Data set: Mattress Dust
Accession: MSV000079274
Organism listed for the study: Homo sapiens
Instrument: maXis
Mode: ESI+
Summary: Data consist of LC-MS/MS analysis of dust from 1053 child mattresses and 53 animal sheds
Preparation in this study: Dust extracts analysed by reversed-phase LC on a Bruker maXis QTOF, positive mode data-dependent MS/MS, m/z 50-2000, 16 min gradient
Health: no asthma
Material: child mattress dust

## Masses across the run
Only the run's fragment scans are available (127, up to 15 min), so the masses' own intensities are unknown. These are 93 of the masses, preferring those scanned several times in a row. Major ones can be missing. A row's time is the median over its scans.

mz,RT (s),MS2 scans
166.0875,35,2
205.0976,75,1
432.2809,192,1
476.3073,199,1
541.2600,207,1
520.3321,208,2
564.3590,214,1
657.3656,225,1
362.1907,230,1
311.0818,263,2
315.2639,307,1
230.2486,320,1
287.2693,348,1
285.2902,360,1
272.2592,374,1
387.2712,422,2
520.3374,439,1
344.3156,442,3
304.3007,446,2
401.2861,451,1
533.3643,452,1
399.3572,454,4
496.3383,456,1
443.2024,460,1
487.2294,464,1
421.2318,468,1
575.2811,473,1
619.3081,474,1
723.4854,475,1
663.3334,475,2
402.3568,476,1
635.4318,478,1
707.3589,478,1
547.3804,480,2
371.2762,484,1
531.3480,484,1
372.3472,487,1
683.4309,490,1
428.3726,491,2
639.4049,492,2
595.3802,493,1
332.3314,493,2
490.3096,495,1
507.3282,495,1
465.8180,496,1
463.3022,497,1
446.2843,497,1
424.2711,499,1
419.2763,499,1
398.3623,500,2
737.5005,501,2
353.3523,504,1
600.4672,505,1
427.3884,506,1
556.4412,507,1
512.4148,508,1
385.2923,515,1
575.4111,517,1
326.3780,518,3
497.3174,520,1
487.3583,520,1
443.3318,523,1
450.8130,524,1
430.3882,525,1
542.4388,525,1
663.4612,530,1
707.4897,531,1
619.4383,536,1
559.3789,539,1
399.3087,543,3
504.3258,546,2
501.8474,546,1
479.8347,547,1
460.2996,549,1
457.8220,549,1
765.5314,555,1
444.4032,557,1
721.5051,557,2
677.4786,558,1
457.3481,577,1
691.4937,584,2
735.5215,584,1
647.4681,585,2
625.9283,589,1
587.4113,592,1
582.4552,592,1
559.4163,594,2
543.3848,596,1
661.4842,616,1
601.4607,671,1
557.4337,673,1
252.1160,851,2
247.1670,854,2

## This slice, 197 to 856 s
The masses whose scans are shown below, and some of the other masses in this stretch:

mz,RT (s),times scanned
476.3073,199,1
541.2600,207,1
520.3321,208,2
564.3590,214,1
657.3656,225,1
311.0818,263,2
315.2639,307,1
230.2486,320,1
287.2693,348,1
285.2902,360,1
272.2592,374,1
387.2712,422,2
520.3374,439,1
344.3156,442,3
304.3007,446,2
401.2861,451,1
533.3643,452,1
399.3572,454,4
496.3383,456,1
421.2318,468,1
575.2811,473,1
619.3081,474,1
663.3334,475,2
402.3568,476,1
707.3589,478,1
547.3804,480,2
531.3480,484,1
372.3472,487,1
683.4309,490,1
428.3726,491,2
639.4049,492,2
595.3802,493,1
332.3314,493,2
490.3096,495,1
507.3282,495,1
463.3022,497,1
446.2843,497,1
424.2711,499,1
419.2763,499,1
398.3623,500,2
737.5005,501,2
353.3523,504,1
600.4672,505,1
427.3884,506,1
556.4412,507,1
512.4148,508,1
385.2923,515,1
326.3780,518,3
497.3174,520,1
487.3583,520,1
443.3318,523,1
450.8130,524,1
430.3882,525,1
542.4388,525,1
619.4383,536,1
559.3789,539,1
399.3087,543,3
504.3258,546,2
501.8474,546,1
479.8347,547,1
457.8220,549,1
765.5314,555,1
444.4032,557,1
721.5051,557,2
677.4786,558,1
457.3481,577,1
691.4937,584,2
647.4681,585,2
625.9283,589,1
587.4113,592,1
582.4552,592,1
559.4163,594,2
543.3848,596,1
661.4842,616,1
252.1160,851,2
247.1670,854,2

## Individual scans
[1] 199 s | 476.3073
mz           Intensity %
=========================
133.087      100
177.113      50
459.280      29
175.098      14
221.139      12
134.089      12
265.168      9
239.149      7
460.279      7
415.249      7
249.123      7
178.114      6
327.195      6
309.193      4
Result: [M+NH4]+ of C20H42O11, probably decaethylene glycol, OCCOCCOCCOCCOCCOCCOCCOCCOCCOCCO. (p = 0.87).
Structure candidates for C20H42O11 [M+NH4]+, most likely first: decaethylene glycol, OCCOCCOCCOCCOCCOCCOCCOCCOCCOCCO, p=87%; something else, p=13%
Peaks: 460.279: C19H42NO11+ (CH4 lost); 459.280: C20H43O11+ (NH3 lost); 415.249: C18H39O10+ (piece *OCCOCCOCCOCCOCCOCCOCCOCCOCCO); 239.149: C10H23O6+ (piece *OCCOCCOCCOCCOCCO); 221.139: C10H21O5+ (piece *CCOCCOCCOCCOCCO); 177.113: C8H17O4+ (piece *CCOCCOCCOCCO); 133.087: C6H13O3+ (piece *CCOCCOCCO)

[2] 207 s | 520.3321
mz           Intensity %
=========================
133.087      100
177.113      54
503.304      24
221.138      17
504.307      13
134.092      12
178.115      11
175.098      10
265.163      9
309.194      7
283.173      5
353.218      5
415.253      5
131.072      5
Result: [M+NH4]+ of C22H46O12, probably undecaethylene glycol, OCCOCCOCCOCCOCCOCCOCCOCCOCCOCCOCCO. This scan alone may not settle the call. (p = 0.81).
Structure candidates for C22H46O12 [M+NH4]+, most likely first: undecaethylene glycol, OCCOCCOCCOCCOCCOCCOCCOCCOCCOCCOCCO, p=81%; something else, p=19%
Peaks: 504.307: C21H46NO12+ (CH4 lost); 503.304: C22H47O12+ (NH3 lost); 415.253: C18H39O10+ (piece *OCCOCCOCCOCCOCCOCCOCCOCCOCCO); 283.173: C12H27O7+ (piece *OCCOCCOCCOCCOCCOCCO); 265.163: C12H25O6+ (piece *CCOCCOCCOCCOCCOCCO); 221.138: C10H21O5+ (piece *CCOCCOCCOCCOCCO); 177.113: C8H17O4+ (piece *CCOCCOCCOCCO); 133.087: C6H13O3+ (piece *CCOCCOCCO)

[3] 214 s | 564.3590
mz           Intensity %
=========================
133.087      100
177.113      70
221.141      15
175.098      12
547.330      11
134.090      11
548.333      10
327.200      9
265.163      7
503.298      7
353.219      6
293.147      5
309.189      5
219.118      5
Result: [M+NH4]+ of C24H50O13; best candidate, uncertain: dodecaethylene glycol, OCCOCCOCCOCCOCCOCCOCCOCCOCCOCCOCCOCCO. (p = 0.64).
Structure candidates for C24H50O13 [M+NH4]+, most likely first: dodecaethylene glycol, OCCOCCOCCOCCOCCOCCOCCOCCOCCOCCOCCOCCO, p=64%; COC(COCCOCCOCCOCCOCCOCCOCCOCCOCCOCCO)OC, p=3%; something else, p=33%
Peaks: 548.333: C23H50NO13+ (CH4 lost); 547.330: C24H51O13+ (NH3 lost); 327.200: C14H31O8+; 309.189: C14H29O7+; 265.163: C12H25O6+; 219.118: C17H15+; 177.113: C8H17O4+; 175.098: C8H15O4+; 133.087: C6H13O3+

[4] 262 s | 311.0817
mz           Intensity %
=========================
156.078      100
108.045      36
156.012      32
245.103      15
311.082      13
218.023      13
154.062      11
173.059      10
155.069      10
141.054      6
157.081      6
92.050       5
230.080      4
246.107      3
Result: [M+H]+ of C12H14N4O4S, probably Sulfadimethoxine, COc1cc(NS(=O)(=O)c2ccc(N)cc2)nc(OC)n1. (p = 0.78). Likely class: Benzene and substituted derivatives.
Structure candidates for C12H14N4O4S [M+H]+, most likely first: Sulfadimethoxine, COc1cc(NS(=O)(=O)c2ccc(N)cc2)nc(OC)n1, p=78%; sulphamoprine, COc1cc(OC)nc(NS(=O)(=O)c2ccc(N)cc2)n1, p=9%; Sulfadoxine, COc1ncnc(NS(=O)(=O)c2ccc(N)cc2)c1OC, p=5%; something else, p=8%
Peaks: 311.082: C12H15N4O4S+ (precursor); 245.103: C12H13N4O2+ (H2O2S lost); 218.023: C6H8N3O4S+ (piece *S(=O)(=O)Nc1cc(OC)nc(OC)n1); 156.012: C6H6NO2S+ (piece *S(=O)(=O)c1ccc(N)cc1); 155.069: C8H11O3+ (C4H4N4OS lost); 141.054: C7H9O3+ (C5H6N4OS lost); 108.045: C6H6NO+; 92.050: C6H6N+ (piece *c1ccc(N)cc1)

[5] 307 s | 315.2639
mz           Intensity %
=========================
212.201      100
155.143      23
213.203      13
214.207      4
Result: [M+H]+ of C17H34N2O3; best candidate, uncertain: 2-[3-(decanoylamino)propyl-dimethylazaniumyl]acetate, CCCCCCCCCC(=O)NCCC[N+](C)(C)CC(=O)[O-]. (p = 0.54).
Structure candidates for C17H34N2O3 [M+H]+, most likely first: 2-[3-(decanoylamino)propyl-dimethylazaniumyl]acetate, CCCCCCCCCC(=O)NCCC[N+](C)(C)CC(=O)[O-], p=54%; something else, p=46%
Peaks: 212.201: C13H26NO+ (C4H9NO2 lost); 155.143: C10H19O+ (C7H16N2O2 lost)

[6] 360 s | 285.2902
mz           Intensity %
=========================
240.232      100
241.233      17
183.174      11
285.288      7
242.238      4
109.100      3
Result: Likely N-[3-(Dimethylamino)propyl]dodecanamide, CCCCCCCCCCCC(=O)NCCCN(C)C or a close isomer (C17H36N2O, [M+H]+). (p = 0.90). Likely class: Fatty Acyls.
Peaks: 285.288: C17H37N2O+ (precursor); 240.232: C15H30NO+ (C2H7N lost); 183.174: C12H23O+ (C5H14N2 lost)

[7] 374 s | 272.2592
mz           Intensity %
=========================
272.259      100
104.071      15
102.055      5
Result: Ion formula C16H34NO2+; adduct and structure open. (p = 1.00).
Peaks: 272.259: C16H34NO2+ (precursor); 104.071: C4H10NO2+ (C12H24 lost); 102.055: C4H8NO2+ (C12H26 lost)

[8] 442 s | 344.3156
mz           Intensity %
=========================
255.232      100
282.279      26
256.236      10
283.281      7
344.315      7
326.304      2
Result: Tentative composition C20H42NO3+. (p = 0.74).
Peaks: 344.315: C20H42NO3+ (precursor); 282.279: C18H36NO+ (C2H6O2 lost); 255.232: C16H31O2+ (C4H11NO lost)

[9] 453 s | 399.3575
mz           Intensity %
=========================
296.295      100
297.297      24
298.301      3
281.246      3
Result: Likely pendecamaine, CCCCCCCCCCCCCCCC(=O)NCCC[N+](C)(C)CC(=O)[O-] or a close isomer (C23H46N2O3, [M+H]+). (p = 0.80).
Peaks: 296.295: C19H38NO+ (C4H9NO2 lost)

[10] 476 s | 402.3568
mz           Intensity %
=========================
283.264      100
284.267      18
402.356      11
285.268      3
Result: Likely 2-hexadecanoyloxyethyl-bis(2-hydroxyethyl)-methylazanium, CCCCCCCCCCCCCCCC(=O)OCC[N+](C)(CCO)CCO or a close isomer (C23H48NO4, [M]+). (p = 0.70).
Peaks: 402.356: C23H48NO4+ (precursor); 283.264: C18H35O2+ (C5H13NO2 lost)

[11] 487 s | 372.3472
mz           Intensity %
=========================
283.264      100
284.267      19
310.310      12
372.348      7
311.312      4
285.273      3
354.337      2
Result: C22H46NO3+; most likely C22H45NO3 as [M+H]+. No structure assigned. (p = 0.82).
Structure candidates for C22H46NO3 [M]+, most likely first: 2-hexadecanoyloxyethyl-(2-hydroxyethyl)-dimethylazanium, CCCCCCCCCCCCCCCC(=O)OCC[N+](C)(C)CCO, p=11%; something else, p=89%
Peaks: 372.348: C22H46NO3+ (precursor); 310.310: C20H40NO+ (C2H6O2 lost); 283.264: C18H35O2+ (C4H11NO lost)

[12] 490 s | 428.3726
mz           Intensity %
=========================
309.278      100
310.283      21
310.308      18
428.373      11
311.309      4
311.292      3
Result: [M]+ of C25H50NO4; a weak lead is CCCCCCCCC=CCCCCCCCC(=O)OCC[N+](C)(CCO)CCO or something close to it. (p = 0.58).
Peaks: 428.373: C25H50NO4+ (precursor); 310.308: C20H40NO+ (C5H10O3 lost); 309.278: C20H37O2+ (C5H13NO2 lost)

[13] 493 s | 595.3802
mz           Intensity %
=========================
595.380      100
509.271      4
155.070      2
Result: Tentative composition C33H55O9+. This scan alone may not settle the call. (p = 0.90).
Peaks: 595.380: C33H55O9+ (precursor); 509.271: C27H41O9+ (C6H14 lost); 155.070: C8H11O3+

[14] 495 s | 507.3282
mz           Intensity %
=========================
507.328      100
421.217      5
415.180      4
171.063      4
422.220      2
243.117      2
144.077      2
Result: Tentative composition C29H47O7+.

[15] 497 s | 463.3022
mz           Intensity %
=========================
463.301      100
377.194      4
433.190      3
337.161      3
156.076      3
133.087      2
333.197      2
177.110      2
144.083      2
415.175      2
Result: Tentative composition C25H44NaO6+. Another ion of the same compound would help confirm this. (p = 0.69).
Peaks: 463.301: C25H44NaO6+ (precursor); 377.194: C19H30NaO6+ (C6H14 lost); 337.161: C16H26NaO6+ (C9H18 lost)

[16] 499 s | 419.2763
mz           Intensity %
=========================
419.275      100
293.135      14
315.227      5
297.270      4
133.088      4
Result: Tentative composition C23H40NaO5+. (p = 0.55).
Peaks: 419.275: C23H40NaO5+ (precursor); 315.227: C19H32NaO2+ (C4H8O3 lost); 293.135: C14H22NaO5+ (C9H18 lost)

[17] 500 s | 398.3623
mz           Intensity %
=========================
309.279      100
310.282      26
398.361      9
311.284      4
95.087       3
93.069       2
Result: [M]+ of C24H48NO3; a weak lead is CCCCCCCCC=CCCCCCCCC(=O)OCC[N+](C)(C)CCO or something close to it. (p = 0.58).
Peaks: 398.361: C24H48NO3+ (precursor); 309.279: C20H37O2+ (C4H11NO lost)

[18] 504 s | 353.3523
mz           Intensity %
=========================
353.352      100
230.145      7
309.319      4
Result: Ion formula C22H45N2O+; adduct and structure open. This scan alone may not settle the call.

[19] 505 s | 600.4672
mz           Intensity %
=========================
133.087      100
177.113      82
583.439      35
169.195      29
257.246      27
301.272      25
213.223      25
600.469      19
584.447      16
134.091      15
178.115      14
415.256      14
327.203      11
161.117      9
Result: [M+NH4]+ of C30H62O10; a weak lead is Polidocanol, CCCCCCCCCCCCOCCOCCOCCOCCOCCOCCOCCOCCOCCO or something close to it. (p = 0.57). Likely class: Organooxygen compounds.
Peaks: 600.469: C30H66NO10+ (precursor); 583.439: C30H63O10+ (NH3 lost); 415.256: C18H39O10+ (C12H27N lost); 327.203: C14H31O8+; 301.272: C18H37O3+; 257.246: C16H33O2+; 213.223: C14H29O+; 177.113: C8H17O4+; 169.195: C12H25+; 161.117: C8H17O3+; 133.087: C6H13O3+

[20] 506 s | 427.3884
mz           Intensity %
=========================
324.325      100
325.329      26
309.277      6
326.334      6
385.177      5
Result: [M+H]+ of C25H50N2O3; a weak lead is carboxymethyl-dimethyl-[3-(octadecanoylamino)propyl]azanium, CCCCCCCCCCCCCCCCCC(=O)NCCC[N+](C)(C)CC(=O)[O-] or something close to it. (p = 0.69).
Peaks: 324.325: C21H42NO+ (C4H9NO2 lost); 309.277: C20H37O2+ (C5H14N2O lost)

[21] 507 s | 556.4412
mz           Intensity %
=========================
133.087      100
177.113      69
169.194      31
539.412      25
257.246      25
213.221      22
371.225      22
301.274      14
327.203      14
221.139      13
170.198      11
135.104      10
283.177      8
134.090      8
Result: [M+NH4]+ of C28H58O9; a weak lead is Octaethylene glycol monododecyl ether, CCCCCCCCCCCCOCCOCCOCCOCCOCCOCCOCCOCCO or something close to it. (p = 0.60).
Peaks: 539.412: C28H59O9+ (NH3 lost); 371.225: C16H35O9+ (C12H27N lost); 327.203: C14H31O8+; 301.274: C18H37O3+; 283.177: C12H27O7+; 257.246: C16H33O2+; 221.139: C10H21O5+; 213.221: C14H29O+; 177.113: C8H17O4+; 169.194: C12H25+; 133.087: C6H13O3+

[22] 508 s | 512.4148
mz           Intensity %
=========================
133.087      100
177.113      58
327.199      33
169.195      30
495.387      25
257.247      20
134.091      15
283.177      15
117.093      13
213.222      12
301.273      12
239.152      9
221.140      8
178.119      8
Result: [M+NH4]+ of C26H54O8; a weak lead is Dodecylheptaglycol, CCCCCCCCCCCCOCCOCCOCCOCCOCCOCCOCCO or something close to it. (p = 0.64). Likely class: Organooxygen compounds.
Peaks: 495.387: C26H55O8+ (NH3 lost); 327.199: C14H31O8+ (C12H27N lost); 283.177: C12H27O7+; 257.247: C16H33O2+; 213.222: C14H29O+; 177.113: C8H17O4+; 169.195: C12H25+; 133.087: C6H13O3+; 117.093: C6H13O2+

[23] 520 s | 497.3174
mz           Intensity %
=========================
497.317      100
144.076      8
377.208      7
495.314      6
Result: Tentative composition C29H44NaO5+. The selected precursor is its M+2 isotope peak.

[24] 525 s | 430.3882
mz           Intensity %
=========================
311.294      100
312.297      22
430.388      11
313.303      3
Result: [M]+ of C25H52NO4; a weak lead is bis(2-hydroxyethyl)-methyl-(2-octadecanoyloxyethyl)azanium, CCCCCCCCCCCCCCCCCC(=O)OCC[N+](C)(CCO)CCO or something close to it. (p = 0.62).
Peaks: 430.388: C25H52NO4+ (precursor); 311.294: C20H39O2+ (C5H13NO2 lost)

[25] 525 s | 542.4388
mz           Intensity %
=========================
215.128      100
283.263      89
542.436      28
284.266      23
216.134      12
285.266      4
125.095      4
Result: Tentative composition C31H60NO6+. (p = 0.67).
Structure candidates for C31H60NO6 [M]+, most likely first: CCCCCCCCCCCCCCCC(=O)OCC[N+](C)(C)CCOC(=O)CCCCCCCC(=O)O (in silico), p=15%; something else, p=85%
Peaks: 542.436: C31H60NO6+ (precursor); 283.263: C18H35O2+; 215.128: C11H19O4+; 125.095: C8H13O+

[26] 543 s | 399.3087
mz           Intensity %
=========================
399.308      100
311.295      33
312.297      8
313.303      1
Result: [M+Na]+ of C21H44O5; a weak lead is 2-[2-[2-(2-tridecan-7-yloxyethoxy)ethoxy]ethoxy]ethanol, CCCCCCC(CCCCCC)OCCOCCOCCOCCO or something close to it. Another ion of the same compound would help confirm this. (p = 0.52).
Peaks: 399.308: C21H44NaO5+ (precursor); 311.295: C20H39O2+

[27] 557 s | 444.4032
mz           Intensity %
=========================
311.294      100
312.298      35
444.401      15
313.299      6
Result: Tentative composition C26H54NO4+. (p = 0.68).
Structure candidates for C26H54NO4 [M]+, most likely first: CCCCCCCCCCCCCCCCCC(=O)OCC[N+](C)(C)CCOCCO (in silico), p=11%; something else, p=89%
Peaks: 444.401: C26H54NO4+ (precursor); 311.294: C20H39O2+ (C6H15NO2 lost)

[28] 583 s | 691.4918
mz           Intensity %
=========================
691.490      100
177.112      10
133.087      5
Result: C35H72NaO11+; most likely C35H72O11 as [M+Na]+. No structure assigned. Another ion of the same compound would help confirm this. (p = 0.77).
Peaks: 691.490: C35H72NaO11+ (precursor); 177.112: C8H17O4+; 133.087: C6H13O3+

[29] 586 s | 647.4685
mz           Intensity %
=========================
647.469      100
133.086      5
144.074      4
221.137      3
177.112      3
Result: C33H68NaO10+; most likely C33H68O10 as [M+Na]+. No structure assigned. Another ion of the same compound would help confirm this. (p = 0.87).
Peaks: 647.469: C33H68NaO10+ (precursor); 221.137: C10H21O5+; 177.112: C8H17O4+; 133.086: C6H13O3+

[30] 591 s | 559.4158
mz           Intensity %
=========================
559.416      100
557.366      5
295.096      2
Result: Tentative composition C29H60NaO8+. This scan alone may not settle the call.

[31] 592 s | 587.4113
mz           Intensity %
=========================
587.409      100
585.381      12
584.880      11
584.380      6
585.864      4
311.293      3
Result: Ion formula C30H60NaO9+; adduct and structure open. Another ion of the same compound would help confirm this.

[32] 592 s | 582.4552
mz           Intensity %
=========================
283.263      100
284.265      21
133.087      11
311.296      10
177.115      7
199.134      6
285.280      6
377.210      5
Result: Likely CCCCCCCCCCCCCCCC(=O)OCCOCCOCCOCCOCCOCCOCCO or a close isomer (C30H60O9, [M+NH4]+). (p = 0.73).
Peaks: 311.296: C20H39O2+; 285.280: C18H37O2+; 283.263: C18H35O2+; 199.134: C11H19O3+; 133.087: C6H13O3+

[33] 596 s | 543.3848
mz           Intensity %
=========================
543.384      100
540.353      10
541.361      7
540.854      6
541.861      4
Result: Ion formula C28H56NaO8+; adduct and structure open. Another ion of the same compound would help confirm this.

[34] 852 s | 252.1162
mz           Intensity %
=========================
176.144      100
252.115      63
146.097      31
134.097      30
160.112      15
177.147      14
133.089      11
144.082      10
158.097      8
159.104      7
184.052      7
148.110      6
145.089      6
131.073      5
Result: Ranked ion formulas (unconfirmed): C12H18N3OS+, score 0.36; C14H19ClNO+, score 0.09. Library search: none.

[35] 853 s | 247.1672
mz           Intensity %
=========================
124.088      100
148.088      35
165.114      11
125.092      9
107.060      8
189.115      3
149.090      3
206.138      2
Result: Tentative composition C12H19N6+. (p = 0.74).
Peaks: 165.114: C8H13N4+ (C4H6N2 lost); 148.088: C8H10N3+ (C4H9N3 lost); 124.088: C6H10N3+ (C6H9N3 lost); 107.060: C6H7N2+ (C6H12N4 lost)

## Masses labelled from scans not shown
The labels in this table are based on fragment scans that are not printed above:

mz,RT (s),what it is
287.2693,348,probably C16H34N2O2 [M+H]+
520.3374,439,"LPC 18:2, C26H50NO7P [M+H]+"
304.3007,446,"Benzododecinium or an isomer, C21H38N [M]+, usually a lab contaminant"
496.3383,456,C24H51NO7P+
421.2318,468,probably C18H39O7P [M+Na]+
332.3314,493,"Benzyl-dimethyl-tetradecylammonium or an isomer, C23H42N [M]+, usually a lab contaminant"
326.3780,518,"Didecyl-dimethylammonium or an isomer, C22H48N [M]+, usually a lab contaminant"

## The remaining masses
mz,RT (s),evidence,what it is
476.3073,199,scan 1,"likely decaethylene glycol, C20H42O11 [M+NH4]+, usually a lab contaminant"
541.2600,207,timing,"probably [M+K]+ of the molecule that gives 520.3321 (likely undecaethylene glycol), usually a lab contaminant"
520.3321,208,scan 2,"likely undecaethylene glycol, C22H46O12 [M+NH4]+, usually a lab contaminant"
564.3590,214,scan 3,"tentatively dodecaethylene glycol, C24H50O13 [M+NH4]+, usually a lab contaminant"
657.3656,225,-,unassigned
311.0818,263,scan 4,"likely Sulfadimethoxine, C12H14N4O4S [M+H]+, often an added standard"
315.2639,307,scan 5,"tentatively 2-[3-(decanoylamino)propyl-dimethylazaniumyl]acetate, C17H34N2O3 [M+H]+, usually a lab contaminant"
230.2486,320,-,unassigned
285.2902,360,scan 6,"likely N-[3-(Dimethylamino)propyl]dodecanamide or an isomer, C17H36N2O [M+H]+, usually a lab contaminant"
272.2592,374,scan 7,C16H34NO2+
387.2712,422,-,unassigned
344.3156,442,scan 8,tentatively C20H42NO3+
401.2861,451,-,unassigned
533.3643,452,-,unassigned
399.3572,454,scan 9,"likely pendecamaine or an isomer, C23H46N2O3 [M+H]+, usually a lab contaminant"
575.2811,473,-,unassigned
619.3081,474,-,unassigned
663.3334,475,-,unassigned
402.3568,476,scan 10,"likely 2-hexadecanoyloxyethyl-bis(2-hydroxyethyl)-methylazanium or an isomer, C23H48NO4 [M]+, usually a lab contaminant"
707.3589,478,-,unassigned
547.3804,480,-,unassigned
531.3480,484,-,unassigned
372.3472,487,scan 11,probably C22H45NO3 [M+H]+
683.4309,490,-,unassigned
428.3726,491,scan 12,"tentatively CCCCCCCCC=CCCCCCCCC(=O)OCC[N+](C)(CCO)CCO or an isomer, C25H50NO4 [M]+, usually a lab contaminant"
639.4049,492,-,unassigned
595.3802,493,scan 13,tentatively C33H55O9+
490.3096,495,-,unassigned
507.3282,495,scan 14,tentatively C29H47O7+
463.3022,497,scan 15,tentatively C25H44NaO6+
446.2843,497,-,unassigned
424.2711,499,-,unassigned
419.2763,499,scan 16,tentatively C23H40NaO5+
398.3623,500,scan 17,"tentatively CCCCCCCCC=CCCCCCCCC(=O)OCC[N+](C)(C)CCO or an isomer, C24H48NO3 [M]+, usually a lab contaminant"
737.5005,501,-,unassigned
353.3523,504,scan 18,probably C22H45N2O+
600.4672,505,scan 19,"tentatively Polidocanol or an isomer, C30H62O10 [M+NH4]+, usually a lab contaminant"
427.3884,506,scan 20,"tentatively carboxymethyl-dimethyl-[3-(octadecanoylamino)propyl]azanium or an isomer, C25H50N2O3 [M+H]+, usually a lab contaminant"
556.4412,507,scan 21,"tentatively Octaethylene glycol monododecyl ether or an isomer, C28H58O9 [M+NH4]+, usually a lab contaminant"
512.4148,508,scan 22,"tentatively Dodecylheptaglycol or an isomer, C26H54O8 [M+NH4]+, usually a lab contaminant"
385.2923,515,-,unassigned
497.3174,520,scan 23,perhaps an isotope peak of C29H44NaO5+
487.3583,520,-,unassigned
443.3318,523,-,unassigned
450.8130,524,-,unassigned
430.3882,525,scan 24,"tentatively bis(2-hydroxyethyl)-methyl-(2-octadecanoyloxyethyl)azanium or an isomer, C25H52NO4 [M]+, usually a lab contaminant"
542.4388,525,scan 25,tentatively C31H60NO6+
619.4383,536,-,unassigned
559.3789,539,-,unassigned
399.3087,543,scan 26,"tentatively 2-[2-[2-(2-tridecan-7-yloxyethoxy)ethoxy]ethoxy]ethanol or an isomer, C21H44O5 [M+Na]+, usually a lab contaminant"
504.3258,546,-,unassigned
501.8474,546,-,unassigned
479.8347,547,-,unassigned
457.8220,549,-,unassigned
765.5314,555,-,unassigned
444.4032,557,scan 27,tentatively C26H54NO4+
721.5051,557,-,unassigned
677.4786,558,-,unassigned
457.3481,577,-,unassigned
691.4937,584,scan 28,probably C35H72O11 [M+Na]+
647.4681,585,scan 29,probably C33H68O10 [M+Na]+
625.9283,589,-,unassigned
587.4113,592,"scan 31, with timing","probably [M+Na]+ of the molecule that gives 582.4552 (likely CCCCCCCCCCCCCCCC(=O)OCCOCCOCCOCCOCCOCCOCCO or an isomer), usually a lab contaminant"
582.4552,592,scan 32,"likely CCCCCCCCCCCCCCCC(=O)OCCOCCOCCOCCOCCOCCOCCO or an isomer, C30H60O9 [M+NH4]+, usually a lab contaminant"
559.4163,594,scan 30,tentatively C29H60NaO8+
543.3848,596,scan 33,probably C28H56NaO8+
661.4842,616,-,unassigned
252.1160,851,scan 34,unassigned
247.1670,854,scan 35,tentatively C12H19N6+

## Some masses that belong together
- At 208 s, 2 masses probably come from one molecule, likely undecaethylene glycol (C22H46O12), usually a lab contaminant: 520.3321 [M+NH4]+ and 541.2600 [M+K]+.
- At 592 s, 2 masses probably come from one molecule, likely CCCCCCCCCCCCCCCC(=O)OCCOCCOCCOCCOCCOCCOCCO or an isomer (C30H60O9), usually a lab contaminant: 582.4552 [M+NH4]+ and 587.4113 [M+Na]+.